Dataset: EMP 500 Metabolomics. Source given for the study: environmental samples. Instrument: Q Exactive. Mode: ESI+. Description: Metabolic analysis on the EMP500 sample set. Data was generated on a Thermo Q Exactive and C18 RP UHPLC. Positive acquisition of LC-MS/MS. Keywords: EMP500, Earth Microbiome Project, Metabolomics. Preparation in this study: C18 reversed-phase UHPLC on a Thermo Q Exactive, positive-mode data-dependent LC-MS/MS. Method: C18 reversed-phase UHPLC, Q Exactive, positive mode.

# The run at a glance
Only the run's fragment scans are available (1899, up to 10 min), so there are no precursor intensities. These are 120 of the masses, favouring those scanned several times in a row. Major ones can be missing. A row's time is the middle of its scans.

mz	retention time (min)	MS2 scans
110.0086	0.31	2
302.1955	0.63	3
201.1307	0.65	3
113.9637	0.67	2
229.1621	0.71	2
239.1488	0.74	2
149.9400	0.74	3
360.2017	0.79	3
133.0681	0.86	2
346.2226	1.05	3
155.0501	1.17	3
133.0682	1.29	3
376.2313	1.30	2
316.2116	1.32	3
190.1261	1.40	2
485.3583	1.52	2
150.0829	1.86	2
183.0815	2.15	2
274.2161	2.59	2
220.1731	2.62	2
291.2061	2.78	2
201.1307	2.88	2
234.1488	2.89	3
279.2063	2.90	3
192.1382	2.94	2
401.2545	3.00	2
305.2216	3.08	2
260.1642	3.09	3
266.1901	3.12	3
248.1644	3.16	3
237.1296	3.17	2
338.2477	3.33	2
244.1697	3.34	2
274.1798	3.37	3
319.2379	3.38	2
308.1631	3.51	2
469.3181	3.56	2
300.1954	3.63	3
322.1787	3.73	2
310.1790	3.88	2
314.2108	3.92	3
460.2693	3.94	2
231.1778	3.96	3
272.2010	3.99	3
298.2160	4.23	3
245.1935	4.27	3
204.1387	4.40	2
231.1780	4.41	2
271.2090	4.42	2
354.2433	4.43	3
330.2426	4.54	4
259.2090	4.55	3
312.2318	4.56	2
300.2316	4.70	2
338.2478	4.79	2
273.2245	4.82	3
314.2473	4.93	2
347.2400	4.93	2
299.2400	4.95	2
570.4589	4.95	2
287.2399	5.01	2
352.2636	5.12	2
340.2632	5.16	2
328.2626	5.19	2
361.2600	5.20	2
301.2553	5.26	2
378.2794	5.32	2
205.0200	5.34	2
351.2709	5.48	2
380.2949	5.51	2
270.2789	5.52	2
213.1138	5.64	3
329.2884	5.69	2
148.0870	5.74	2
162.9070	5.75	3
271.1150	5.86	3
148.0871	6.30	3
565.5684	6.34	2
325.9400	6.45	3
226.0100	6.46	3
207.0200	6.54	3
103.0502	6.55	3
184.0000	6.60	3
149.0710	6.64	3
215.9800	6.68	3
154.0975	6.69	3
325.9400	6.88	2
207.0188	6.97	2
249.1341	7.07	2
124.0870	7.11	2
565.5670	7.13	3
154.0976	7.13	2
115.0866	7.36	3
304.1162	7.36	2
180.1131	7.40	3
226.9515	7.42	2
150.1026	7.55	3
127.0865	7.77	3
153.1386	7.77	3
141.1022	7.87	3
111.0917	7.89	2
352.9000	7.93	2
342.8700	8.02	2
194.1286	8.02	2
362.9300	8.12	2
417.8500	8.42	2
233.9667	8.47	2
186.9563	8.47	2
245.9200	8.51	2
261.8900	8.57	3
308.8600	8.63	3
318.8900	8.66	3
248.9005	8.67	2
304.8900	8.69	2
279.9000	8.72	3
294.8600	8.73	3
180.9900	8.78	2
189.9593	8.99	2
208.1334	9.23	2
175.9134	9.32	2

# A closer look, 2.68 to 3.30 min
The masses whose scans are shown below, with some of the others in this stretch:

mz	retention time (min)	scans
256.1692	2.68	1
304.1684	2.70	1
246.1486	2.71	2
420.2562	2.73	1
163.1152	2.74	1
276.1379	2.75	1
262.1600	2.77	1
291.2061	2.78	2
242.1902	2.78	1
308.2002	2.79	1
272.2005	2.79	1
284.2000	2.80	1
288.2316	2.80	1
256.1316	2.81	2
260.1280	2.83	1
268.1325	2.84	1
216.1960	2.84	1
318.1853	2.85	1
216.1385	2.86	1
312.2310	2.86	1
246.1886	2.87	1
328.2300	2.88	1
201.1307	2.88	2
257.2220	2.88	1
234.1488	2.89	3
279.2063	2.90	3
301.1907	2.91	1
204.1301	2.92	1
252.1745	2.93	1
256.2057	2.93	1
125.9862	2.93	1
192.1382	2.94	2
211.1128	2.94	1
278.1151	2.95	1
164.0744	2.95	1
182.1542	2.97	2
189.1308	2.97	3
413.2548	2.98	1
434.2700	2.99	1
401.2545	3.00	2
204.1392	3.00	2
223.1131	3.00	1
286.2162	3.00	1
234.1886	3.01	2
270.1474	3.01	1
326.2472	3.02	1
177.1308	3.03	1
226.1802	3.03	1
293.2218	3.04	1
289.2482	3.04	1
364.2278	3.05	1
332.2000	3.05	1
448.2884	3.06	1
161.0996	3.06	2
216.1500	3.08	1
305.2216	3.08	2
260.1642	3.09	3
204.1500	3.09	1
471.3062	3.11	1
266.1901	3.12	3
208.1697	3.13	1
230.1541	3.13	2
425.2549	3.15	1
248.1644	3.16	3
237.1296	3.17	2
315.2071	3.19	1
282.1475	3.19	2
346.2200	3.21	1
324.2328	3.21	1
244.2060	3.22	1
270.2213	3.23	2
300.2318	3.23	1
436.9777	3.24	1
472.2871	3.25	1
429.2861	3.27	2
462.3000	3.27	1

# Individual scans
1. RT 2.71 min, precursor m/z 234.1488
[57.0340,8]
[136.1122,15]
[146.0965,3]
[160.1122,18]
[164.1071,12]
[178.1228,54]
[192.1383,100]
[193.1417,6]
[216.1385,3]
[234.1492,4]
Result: The ion is C14H20NO2+. Estimated probability 1.00.
Fragment ions:
  m/z 234.1492 C14H20NO2+ (precursor)
  m/z 192.1383 C12H18NO+
  m/z 178.1228 C11H16NO+
  m/z 164.1071 C10H14NO+
  m/z 160.1122 C11H14N+
  m/z 136.1122 C9H14N+
  m/z 57.0340 C3H5O+

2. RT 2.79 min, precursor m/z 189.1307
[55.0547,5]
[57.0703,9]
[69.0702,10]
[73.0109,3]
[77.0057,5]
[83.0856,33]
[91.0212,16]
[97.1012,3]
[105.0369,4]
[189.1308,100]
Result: Ion C10H21OS+, likely [M+H]+ of C10H20OS; structure open. Estimated probability 0.90.
Fragment ions:
  m/z 189.1308 C10H21OS+ (precursor)
  m/z 105.0369 C4H9OS+
  m/z 97.1012 C7H13+
  m/z 91.0212 C3H7OS+
  m/z 83.0856 C6H11+
  m/z 77.0057 C2H5OS+
  m/z 73.0109 C3H5S+
  m/z 69.0702 C5H9+
  m/z 57.0703 C4H9+
  m/z 55.0547 C4H7+

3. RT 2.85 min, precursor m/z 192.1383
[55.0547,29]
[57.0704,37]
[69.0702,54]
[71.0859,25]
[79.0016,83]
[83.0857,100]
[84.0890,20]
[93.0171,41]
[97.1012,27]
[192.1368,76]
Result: The ion is C12H18NO+. Estimated probability 0.99.
Fragment ions:
  m/z 192.1368 C12H18NO+ (precursor)
  m/z 97.1012 C7H13+
  m/z 83.0857 C6H11+
  m/z 71.0859 C5H11+
  m/z 69.0702 C5H9+
  m/z 57.0704 C4H9+
  m/z 55.0547 C4H7+

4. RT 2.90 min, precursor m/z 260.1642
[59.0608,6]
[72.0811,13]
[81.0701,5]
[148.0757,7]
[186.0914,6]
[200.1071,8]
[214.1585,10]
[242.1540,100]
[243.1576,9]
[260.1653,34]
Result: The ion is C16H22NO2+. Estimated probability 1.00.
Fragment ions:
  m/z 260.1653 C16H22NO2+ (precursor)
  m/z 242.1540 C16H20NO+
  m/z 214.1585 C15H20N+
  m/z 200.1071 C13H14NO+
  m/z 186.0914 C12H12NO+
  m/z 148.0757 C9H10NO+
  m/z 81.0701 C6H9+
  m/z 72.0811 C4H10N+

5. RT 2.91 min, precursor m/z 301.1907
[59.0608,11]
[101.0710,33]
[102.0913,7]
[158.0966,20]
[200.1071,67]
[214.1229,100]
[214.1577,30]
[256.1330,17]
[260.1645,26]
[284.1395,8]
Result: Ion formula probably C18H25N2O2+. Estimated probability 0.83.
Fragment ions:
  m/z 260.1645 C16H22NO2+
  m/z 256.1330 C16H18NO2+
  m/z 214.1577 C15H20N+
  m/z 214.1229 C14H16NO+
  m/z 200.1071 C13H14NO+
  m/z 158.0966 C11H12N+
  m/z 102.0913 C5H12NO+
  m/z 101.0710 C4H9N2O+
  m/z 59.0608 C2H7N2+

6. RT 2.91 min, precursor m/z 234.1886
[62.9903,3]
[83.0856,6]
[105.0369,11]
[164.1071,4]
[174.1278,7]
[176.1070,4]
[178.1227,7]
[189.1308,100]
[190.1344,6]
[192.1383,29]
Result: Tentative formulas, best first: C12H28NOS+, score 0.13. Precursor loses C2H7N to 189.1308.

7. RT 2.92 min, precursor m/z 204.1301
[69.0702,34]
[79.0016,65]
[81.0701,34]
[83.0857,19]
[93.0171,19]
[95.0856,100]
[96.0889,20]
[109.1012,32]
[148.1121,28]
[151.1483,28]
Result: Not annotated.

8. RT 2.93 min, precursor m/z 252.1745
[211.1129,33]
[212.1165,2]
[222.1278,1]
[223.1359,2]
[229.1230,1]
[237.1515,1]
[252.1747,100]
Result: Ion formula probably C18H22N+. Possibly formed in the source.

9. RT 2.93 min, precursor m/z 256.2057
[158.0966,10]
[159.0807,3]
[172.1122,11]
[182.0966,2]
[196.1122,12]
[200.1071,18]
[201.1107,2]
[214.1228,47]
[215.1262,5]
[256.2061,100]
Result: The ion is C18H26N+. This scan alone may not settle the call.

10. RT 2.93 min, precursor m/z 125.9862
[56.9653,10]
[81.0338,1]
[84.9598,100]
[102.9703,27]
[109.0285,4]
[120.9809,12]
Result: Likely calcium adduct ion: CaC3H4NO2+. Estimated probability 0.65.

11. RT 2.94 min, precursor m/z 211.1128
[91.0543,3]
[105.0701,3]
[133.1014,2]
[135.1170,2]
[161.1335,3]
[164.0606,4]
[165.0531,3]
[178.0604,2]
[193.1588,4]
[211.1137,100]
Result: The ion is C10H20NaOS+. This ion alone may not settle the call.

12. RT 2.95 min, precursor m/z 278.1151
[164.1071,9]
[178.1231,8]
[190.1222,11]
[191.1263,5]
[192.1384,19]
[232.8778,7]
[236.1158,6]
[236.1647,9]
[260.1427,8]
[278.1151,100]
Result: The ion is C16H17NNaO2+. This ion alone may not settle the call.

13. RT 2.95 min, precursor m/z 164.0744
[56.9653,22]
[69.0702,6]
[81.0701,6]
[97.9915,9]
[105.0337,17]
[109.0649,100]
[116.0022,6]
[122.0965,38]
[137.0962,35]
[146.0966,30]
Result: By mass alone: 69.0702 C5H9+.

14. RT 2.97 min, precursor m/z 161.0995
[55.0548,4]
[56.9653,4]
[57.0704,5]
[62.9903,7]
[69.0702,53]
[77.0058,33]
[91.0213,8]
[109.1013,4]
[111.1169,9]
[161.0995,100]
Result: Ion C8H17OS+, likely [M+H]+ of C8H16OS; structure open. Estimated probability 0.85.
Chance of each structure for C8H16OS [M+H]+:
  1-sulfinyloctane, CCCCCCCC=S=O, p=22%
  3-butyl-1-oxido-2,3,4,5-tetrahydrothiophen-1-ium, CCCCC1CC[S+]([O-])C1, p=4%
  2,4,6-trimethylthiane 1-oxide, CC1CC(C)S(=O)C(C)C1, p=4%
  other, p=70%
Fragment ions:
  m/z 161.0995 C8H17OS+ (precursor)
  m/z 111.1169 C8H15+
  m/z 109.1013 C8H13+
  m/z 91.0213 C3H7OS+
  m/z 77.0058 C2H5OS+
  m/z 69.0702 C5H9+
  m/z 62.9903 CH3OS+
  m/z 57.0704 C4H9+
  m/z 55.0548 C4H7+

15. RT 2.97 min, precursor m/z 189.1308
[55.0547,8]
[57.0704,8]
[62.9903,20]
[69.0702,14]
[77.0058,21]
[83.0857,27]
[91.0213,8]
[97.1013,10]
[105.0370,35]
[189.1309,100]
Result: Ion C10H21OS+, likely [M+H]+ of C10H20OS; structure open. Estimated probability 0.90.
Fragment ions:
  m/z 189.1309 C10H21OS+ (precursor)
  m/z 105.0370 C4H9OS+
  m/z 97.1013 C7H13+
  m/z 91.0213 C3H7OS+
  m/z 83.0857 C6H11+
  m/z 77.0058 C2H5OS+
  m/z 69.0702 C5H9+
  m/z 62.9903 CH3OS+
  m/z 57.0704 C4H9+
  m/z 55.0547 C4H7+

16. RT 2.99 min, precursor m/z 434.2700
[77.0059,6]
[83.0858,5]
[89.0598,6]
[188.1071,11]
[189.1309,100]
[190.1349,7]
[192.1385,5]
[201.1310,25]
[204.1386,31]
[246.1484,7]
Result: Tentative formulas, best first: C25H40NO3S+, score 0.24. By mass alone: 89.0598 C4H9O2+, 83.0858 C6H11+.

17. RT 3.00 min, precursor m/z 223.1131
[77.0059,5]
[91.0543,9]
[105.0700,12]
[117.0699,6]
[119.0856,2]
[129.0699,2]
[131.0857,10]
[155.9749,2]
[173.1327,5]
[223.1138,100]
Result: The ion is C11H20NaOS+. This ion alone may not settle the call. Estimated probability 0.97.
Fragment ions:
  m/z 223.1138 C11H20NaOS+ (precursor)
  m/z 119.0856 C9H11+
  m/z 105.0700 C8H9+
  m/z 91.0543 C7H7+
  m/z 77.0059 C2H5OS+

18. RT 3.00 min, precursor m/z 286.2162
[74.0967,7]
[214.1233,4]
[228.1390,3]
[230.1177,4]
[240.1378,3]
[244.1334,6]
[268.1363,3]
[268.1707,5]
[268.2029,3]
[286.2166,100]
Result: Ion C19H28NO+, likely [M+H]+ of C19H27NO; structure open.

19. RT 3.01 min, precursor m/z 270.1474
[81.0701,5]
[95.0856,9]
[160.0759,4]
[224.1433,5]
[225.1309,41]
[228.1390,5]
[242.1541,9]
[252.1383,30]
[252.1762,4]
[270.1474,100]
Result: Ion formula probably C17H20NO2+. This scan alone may not settle the call. Estimated probability 0.81.
Fragment ions:
  m/z 270.1474 C17H20NO2+ (precursor)
  m/z 252.1383 C17H18NO+
  m/z 242.1541 C16H20NO+
  m/z 228.1390 C15H18NO+
  m/z 224.1433 C16H18N+
  m/z 160.0759 C10H10NO+
  m/z 95.0856 C7H11+
  m/z 81.0701 C6H9+

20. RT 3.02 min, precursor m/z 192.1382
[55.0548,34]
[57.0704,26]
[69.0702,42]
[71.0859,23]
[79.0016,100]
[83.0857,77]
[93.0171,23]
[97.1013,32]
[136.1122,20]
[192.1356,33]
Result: The ion is C12H18NO+. Estimated probability 0.99.
Fragment ions:
  m/z 136.1122 C9H14N+
  m/z 97.1013 C7H13+
  m/z 83.0857 C6H11+
  m/z 71.0859 C5H11+
  m/z 69.0702 C5H9+
  m/z 57.0704 C4H9+
  m/z 55.0548 C4H7+

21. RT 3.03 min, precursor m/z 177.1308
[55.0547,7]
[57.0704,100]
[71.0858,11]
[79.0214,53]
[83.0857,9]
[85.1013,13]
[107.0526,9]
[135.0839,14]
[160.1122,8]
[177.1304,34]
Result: Ion C9H21OS+, likely [M+H]+ of C9H20OS; structure open. Estimated probability 0.94.
Chance of each structure for C9H20OS [M+H]+:
  1-hydroxysulfanylnonane, CCCCCCCCCSO, p=23%
  other, p=77%
Fragment ions:
  m/z 177.1304 C9H21OS+ (precursor)
  m/z 135.0839 C6H15OS+
  m/z 107.0526 C4H11OS+
  m/z 85.1013 C6H13+
  m/z 83.0857 C6H11+
  m/z 79.0214 C2H7OS+
  m/z 71.0858 C5H11+
  m/z 57.0704 C4H9+
  m/z 55.0547 C4H7+

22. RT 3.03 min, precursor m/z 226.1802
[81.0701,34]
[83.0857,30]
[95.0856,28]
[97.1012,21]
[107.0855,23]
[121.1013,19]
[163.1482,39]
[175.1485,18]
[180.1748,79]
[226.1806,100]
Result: Level 3: related to the [M+H-H2O]+ ion of Brassylic acid, O=C(O)CCCCCCCCCCCC(=O)O, with +HN -O (-0.9840 Da). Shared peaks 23, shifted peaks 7. That gives C13H24NO2+. The scaffold is a hypothesis.
Fragment ions:
  m/z 226.1806 C13H24NO2+ (precursor)
  m/z 180.1748 C12H22N+
  m/z 163.1482 C12H19+
  m/z 121.1013 C9H13+
  m/z 107.0855 C8H11+
  m/z 97.1012 C7H13+
  m/z 95.0856 C7H11+
  m/z 83.0857 C6H11+
  m/z 81.0701 C6H9+

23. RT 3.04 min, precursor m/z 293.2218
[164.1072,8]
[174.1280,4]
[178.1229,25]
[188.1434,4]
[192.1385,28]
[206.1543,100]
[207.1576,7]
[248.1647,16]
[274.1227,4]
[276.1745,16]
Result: Ion formula probably C17H29N2O2+. Estimated probability 0.80.
Fragment ions:
  m/z 248.1647 C15H22NO2+
  m/z 206.1543 C13H20NO+
  m/z 192.1385 C12H18NO+
  m/z 188.1434 C13H18N+
  m/z 178.1229 C11H16NO+
  m/z 164.1072 C10H14NO+

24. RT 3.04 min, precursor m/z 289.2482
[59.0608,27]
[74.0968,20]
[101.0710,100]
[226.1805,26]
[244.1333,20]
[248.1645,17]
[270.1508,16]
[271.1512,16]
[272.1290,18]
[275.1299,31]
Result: Ion C15H33N2O3+, likely [M+NH4]+ of C15H29NO3; structure open. This scan alone may not settle the call. Estimated probability 0.77.
Chance of each structure for C15H29NO3 [M+NH4]+:
  CN(C)C(=O)CCCCCCCCCCCC(=O)O (in silico), p=4%
  CCNC(=O)CCCCCCCCCCCC(=O)O (in silico), p=4%
  N-Dodecanoyl-N-methylglycine, CCCCCCCCCCCC(=O)N(C)CC(=O)O, p=3%
  Gly-C13:0, CCCCCCCCCCCCC(=O)NCC(=O)O, p=3%
  other, p=86%
Fragment ions:
  m/z 226.1805 C13H24NO2+
  m/z 101.0710 C4H9N2O+
  m/z 74.0968 C4H12N+
  m/z 59.0608 C2H7N2+

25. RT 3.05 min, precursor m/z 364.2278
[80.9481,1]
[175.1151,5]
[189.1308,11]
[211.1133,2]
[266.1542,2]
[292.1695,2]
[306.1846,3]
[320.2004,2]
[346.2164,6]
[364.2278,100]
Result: Precursor loses H2O to 346.2164.

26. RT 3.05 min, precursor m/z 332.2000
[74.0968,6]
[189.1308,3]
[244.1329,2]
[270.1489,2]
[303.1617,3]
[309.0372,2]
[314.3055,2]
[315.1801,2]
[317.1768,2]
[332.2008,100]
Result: Ion formula probably C23H26NO+. This scan alone may not settle the call.

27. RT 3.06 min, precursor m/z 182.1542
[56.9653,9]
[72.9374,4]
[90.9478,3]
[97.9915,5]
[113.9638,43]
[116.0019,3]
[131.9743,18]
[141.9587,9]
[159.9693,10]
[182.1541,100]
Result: Ion formula probably C11H20NO+. This ion alone may not settle the call.

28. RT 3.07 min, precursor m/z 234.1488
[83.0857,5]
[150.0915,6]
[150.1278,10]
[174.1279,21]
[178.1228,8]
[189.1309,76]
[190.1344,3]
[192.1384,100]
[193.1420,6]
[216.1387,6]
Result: The ion is C14H20NO2+. Estimated probability 1.00.
Fragment ions:
  m/z 216.1387 C14H18NO+
  m/z 192.1384 C12H18NO+
  m/z 178.1228 C11H16NO+
  m/z 174.1279 C12H16N+
  m/z 150.1278 C10H16N+
  m/z 150.0915 C9H12NO+
  m/z 83.0857 C6H11+

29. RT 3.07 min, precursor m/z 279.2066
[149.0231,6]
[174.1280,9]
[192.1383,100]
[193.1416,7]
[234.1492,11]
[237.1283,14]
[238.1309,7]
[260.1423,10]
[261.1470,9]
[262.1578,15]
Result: Ion formula probably C16H27N2O2+. Estimated probability 0.83.
Fragment ions:
  m/z 234.1492 C14H20NO2+
  m/z 192.1383 C12H18NO+
  m/z 174.1280 C12H16N+

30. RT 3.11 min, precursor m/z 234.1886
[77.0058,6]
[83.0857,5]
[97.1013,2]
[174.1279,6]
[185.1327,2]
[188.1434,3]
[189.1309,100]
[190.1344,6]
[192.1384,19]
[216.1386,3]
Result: Tentative formulas, best first: C12H28NOS+, score 0.36. Precursor loses C2H7N to 189.1309.

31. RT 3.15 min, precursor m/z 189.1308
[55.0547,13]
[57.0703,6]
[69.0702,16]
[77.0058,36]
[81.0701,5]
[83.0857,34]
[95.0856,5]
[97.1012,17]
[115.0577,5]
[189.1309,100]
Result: Ion C10H21OS+, likely [M+H]+ of C10H20OS; structure open. Estimated probability 0.91.
Fragment ions:
  m/z 189.1309 C10H21OS+ (precursor)
  m/z 115.0577 C6H11S+
  m/z 97.1012 C7H13+
  m/z 95.0856 C7H11+
  m/z 83.0857 C6H11+
  m/z 81.0701 C6H9+
  m/z 77.0058 C2H5OS+
  m/z 69.0702 C5H9+
  m/z 57.0703 C4H9+
  m/z 55.0547 C4H7+

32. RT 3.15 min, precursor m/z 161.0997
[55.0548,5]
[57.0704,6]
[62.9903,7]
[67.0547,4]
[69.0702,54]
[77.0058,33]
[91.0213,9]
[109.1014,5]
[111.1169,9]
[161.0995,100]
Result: Ion C8H17OS+, likely [M+H]+ of C8H16OS; structure open. Estimated probability 0.85.
Chance of each structure for C8H16OS [M+H]+:
  1-sulfinyloctane, CCCCCCCC=S=O, p=22%
  3-butyl-1-oxido-2,3,4,5-tetrahydrothiophen-1-ium, CCCCC1CC[S+]([O-])C1, p=4%
  2,4,6-trimethylthiane 1-oxide, CC1CC(C)S(=O)C(C)C1, p=4%
  other, p=70%
Fragment ions:
  m/z 161.0995 C8H17OS+ (precursor)
  m/z 111.1169 C8H15+
  m/z 109.1014 C8H13+
  m/z 91.0213 C3H7OS+
  m/z 77.0058 C2H5OS+
  m/z 69.0702 C5H9+
  m/z 67.0547 C5H7+
  m/z 62.9903 CH3OS+
  m/z 57.0704 C4H9+
  m/z 55.0548 C4H7+

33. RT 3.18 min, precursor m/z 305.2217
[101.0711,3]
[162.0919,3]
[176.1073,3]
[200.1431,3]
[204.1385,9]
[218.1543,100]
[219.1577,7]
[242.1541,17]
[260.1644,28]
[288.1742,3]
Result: Ion formula probably C18H29N2O2+. Estimated probability 0.56.
Fragment ions:
  m/z 260.1644 C16H22NO2+
  m/z 242.1541 C16H20NO+
  m/z 218.1543 C14H20NO+
  m/z 204.1385 C13H18NO+

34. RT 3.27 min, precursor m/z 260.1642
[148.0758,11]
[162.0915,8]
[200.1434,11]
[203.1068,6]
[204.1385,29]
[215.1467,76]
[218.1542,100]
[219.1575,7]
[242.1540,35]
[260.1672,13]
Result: Ion C16H22NO2+, likely [M+H]+ of C16H21NO2; structure open. Estimated probability 0.88.
Fragment ions:
  m/z 260.1672 C16H22NO2+ (precursor)
  m/z 242.1540 C16H20NO+
  m/z 218.1542 C14H20NO+
  m/z 204.1385 C13H18NO+
  m/z 203.1068 C13H15O2+
  m/z 200.1434 C14H18N+
  m/z 162.0915 C10H12NO+
  m/z 148.0758 C9H10NO+

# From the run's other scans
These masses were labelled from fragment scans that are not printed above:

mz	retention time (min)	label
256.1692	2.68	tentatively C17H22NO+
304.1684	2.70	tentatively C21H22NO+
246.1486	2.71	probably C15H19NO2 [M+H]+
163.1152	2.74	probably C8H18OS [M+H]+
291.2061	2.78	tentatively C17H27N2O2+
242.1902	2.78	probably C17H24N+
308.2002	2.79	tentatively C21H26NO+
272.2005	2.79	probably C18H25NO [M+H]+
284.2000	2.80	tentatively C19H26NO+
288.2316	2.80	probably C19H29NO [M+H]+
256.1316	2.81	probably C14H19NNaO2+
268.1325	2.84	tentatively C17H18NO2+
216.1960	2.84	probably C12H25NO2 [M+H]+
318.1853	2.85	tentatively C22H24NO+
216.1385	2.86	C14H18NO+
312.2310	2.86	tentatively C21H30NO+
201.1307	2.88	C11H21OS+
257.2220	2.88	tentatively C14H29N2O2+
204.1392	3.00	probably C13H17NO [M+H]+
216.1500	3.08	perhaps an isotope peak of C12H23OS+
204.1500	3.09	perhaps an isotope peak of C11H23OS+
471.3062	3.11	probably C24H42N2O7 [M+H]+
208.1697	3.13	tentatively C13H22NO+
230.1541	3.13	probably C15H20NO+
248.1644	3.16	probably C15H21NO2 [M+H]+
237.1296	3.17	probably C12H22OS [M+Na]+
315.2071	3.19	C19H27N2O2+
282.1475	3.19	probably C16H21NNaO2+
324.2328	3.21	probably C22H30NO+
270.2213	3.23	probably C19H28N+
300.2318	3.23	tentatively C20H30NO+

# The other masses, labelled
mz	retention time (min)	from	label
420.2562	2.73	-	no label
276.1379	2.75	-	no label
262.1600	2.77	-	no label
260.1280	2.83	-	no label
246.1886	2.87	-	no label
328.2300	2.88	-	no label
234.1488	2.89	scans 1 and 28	C14H20NO2+
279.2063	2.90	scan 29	tentatively C16H27N2O2+
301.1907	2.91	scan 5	tentatively C18H25N2O2+
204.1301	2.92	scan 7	no label
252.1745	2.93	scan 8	tentatively C18H22N+
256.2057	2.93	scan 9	probably C18H26N+
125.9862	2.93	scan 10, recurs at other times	probably a calcium adduct ion (perhaps background, or a peak's tail)
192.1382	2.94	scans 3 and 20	C12H18NO+
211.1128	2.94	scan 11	probably C10H20NaOS+
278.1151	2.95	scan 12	probably C16H17NNaO2+
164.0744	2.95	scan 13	no label
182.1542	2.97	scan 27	tentatively C11H20NO+
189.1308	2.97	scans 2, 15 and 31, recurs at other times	probably C10H20OS [M+H]+ (perhaps background, or a peak's tail)
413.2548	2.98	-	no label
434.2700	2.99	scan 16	no label
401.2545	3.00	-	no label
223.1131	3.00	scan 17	probably C11H20NaOS+
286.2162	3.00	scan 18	probably C19H27NO [M+H]+
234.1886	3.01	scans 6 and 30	no label
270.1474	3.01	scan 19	tentatively C17H20NO2+
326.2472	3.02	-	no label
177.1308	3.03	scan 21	probably C9H20OS [M+H]+
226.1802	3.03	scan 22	C13H24NO2+
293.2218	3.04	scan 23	tentatively C17H29N2O2+
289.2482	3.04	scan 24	probably C15H29NO3 [M+NH4]+
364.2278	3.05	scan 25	no label
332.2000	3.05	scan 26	tentatively C23H26NO+
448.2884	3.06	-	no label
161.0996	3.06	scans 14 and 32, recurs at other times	probably C8H16OS [M+H]+ (perhaps background, or a peak's tail)
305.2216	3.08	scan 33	tentatively C18H29N2O2+
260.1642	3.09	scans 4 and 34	probably C16H21NO2 [M+H]+
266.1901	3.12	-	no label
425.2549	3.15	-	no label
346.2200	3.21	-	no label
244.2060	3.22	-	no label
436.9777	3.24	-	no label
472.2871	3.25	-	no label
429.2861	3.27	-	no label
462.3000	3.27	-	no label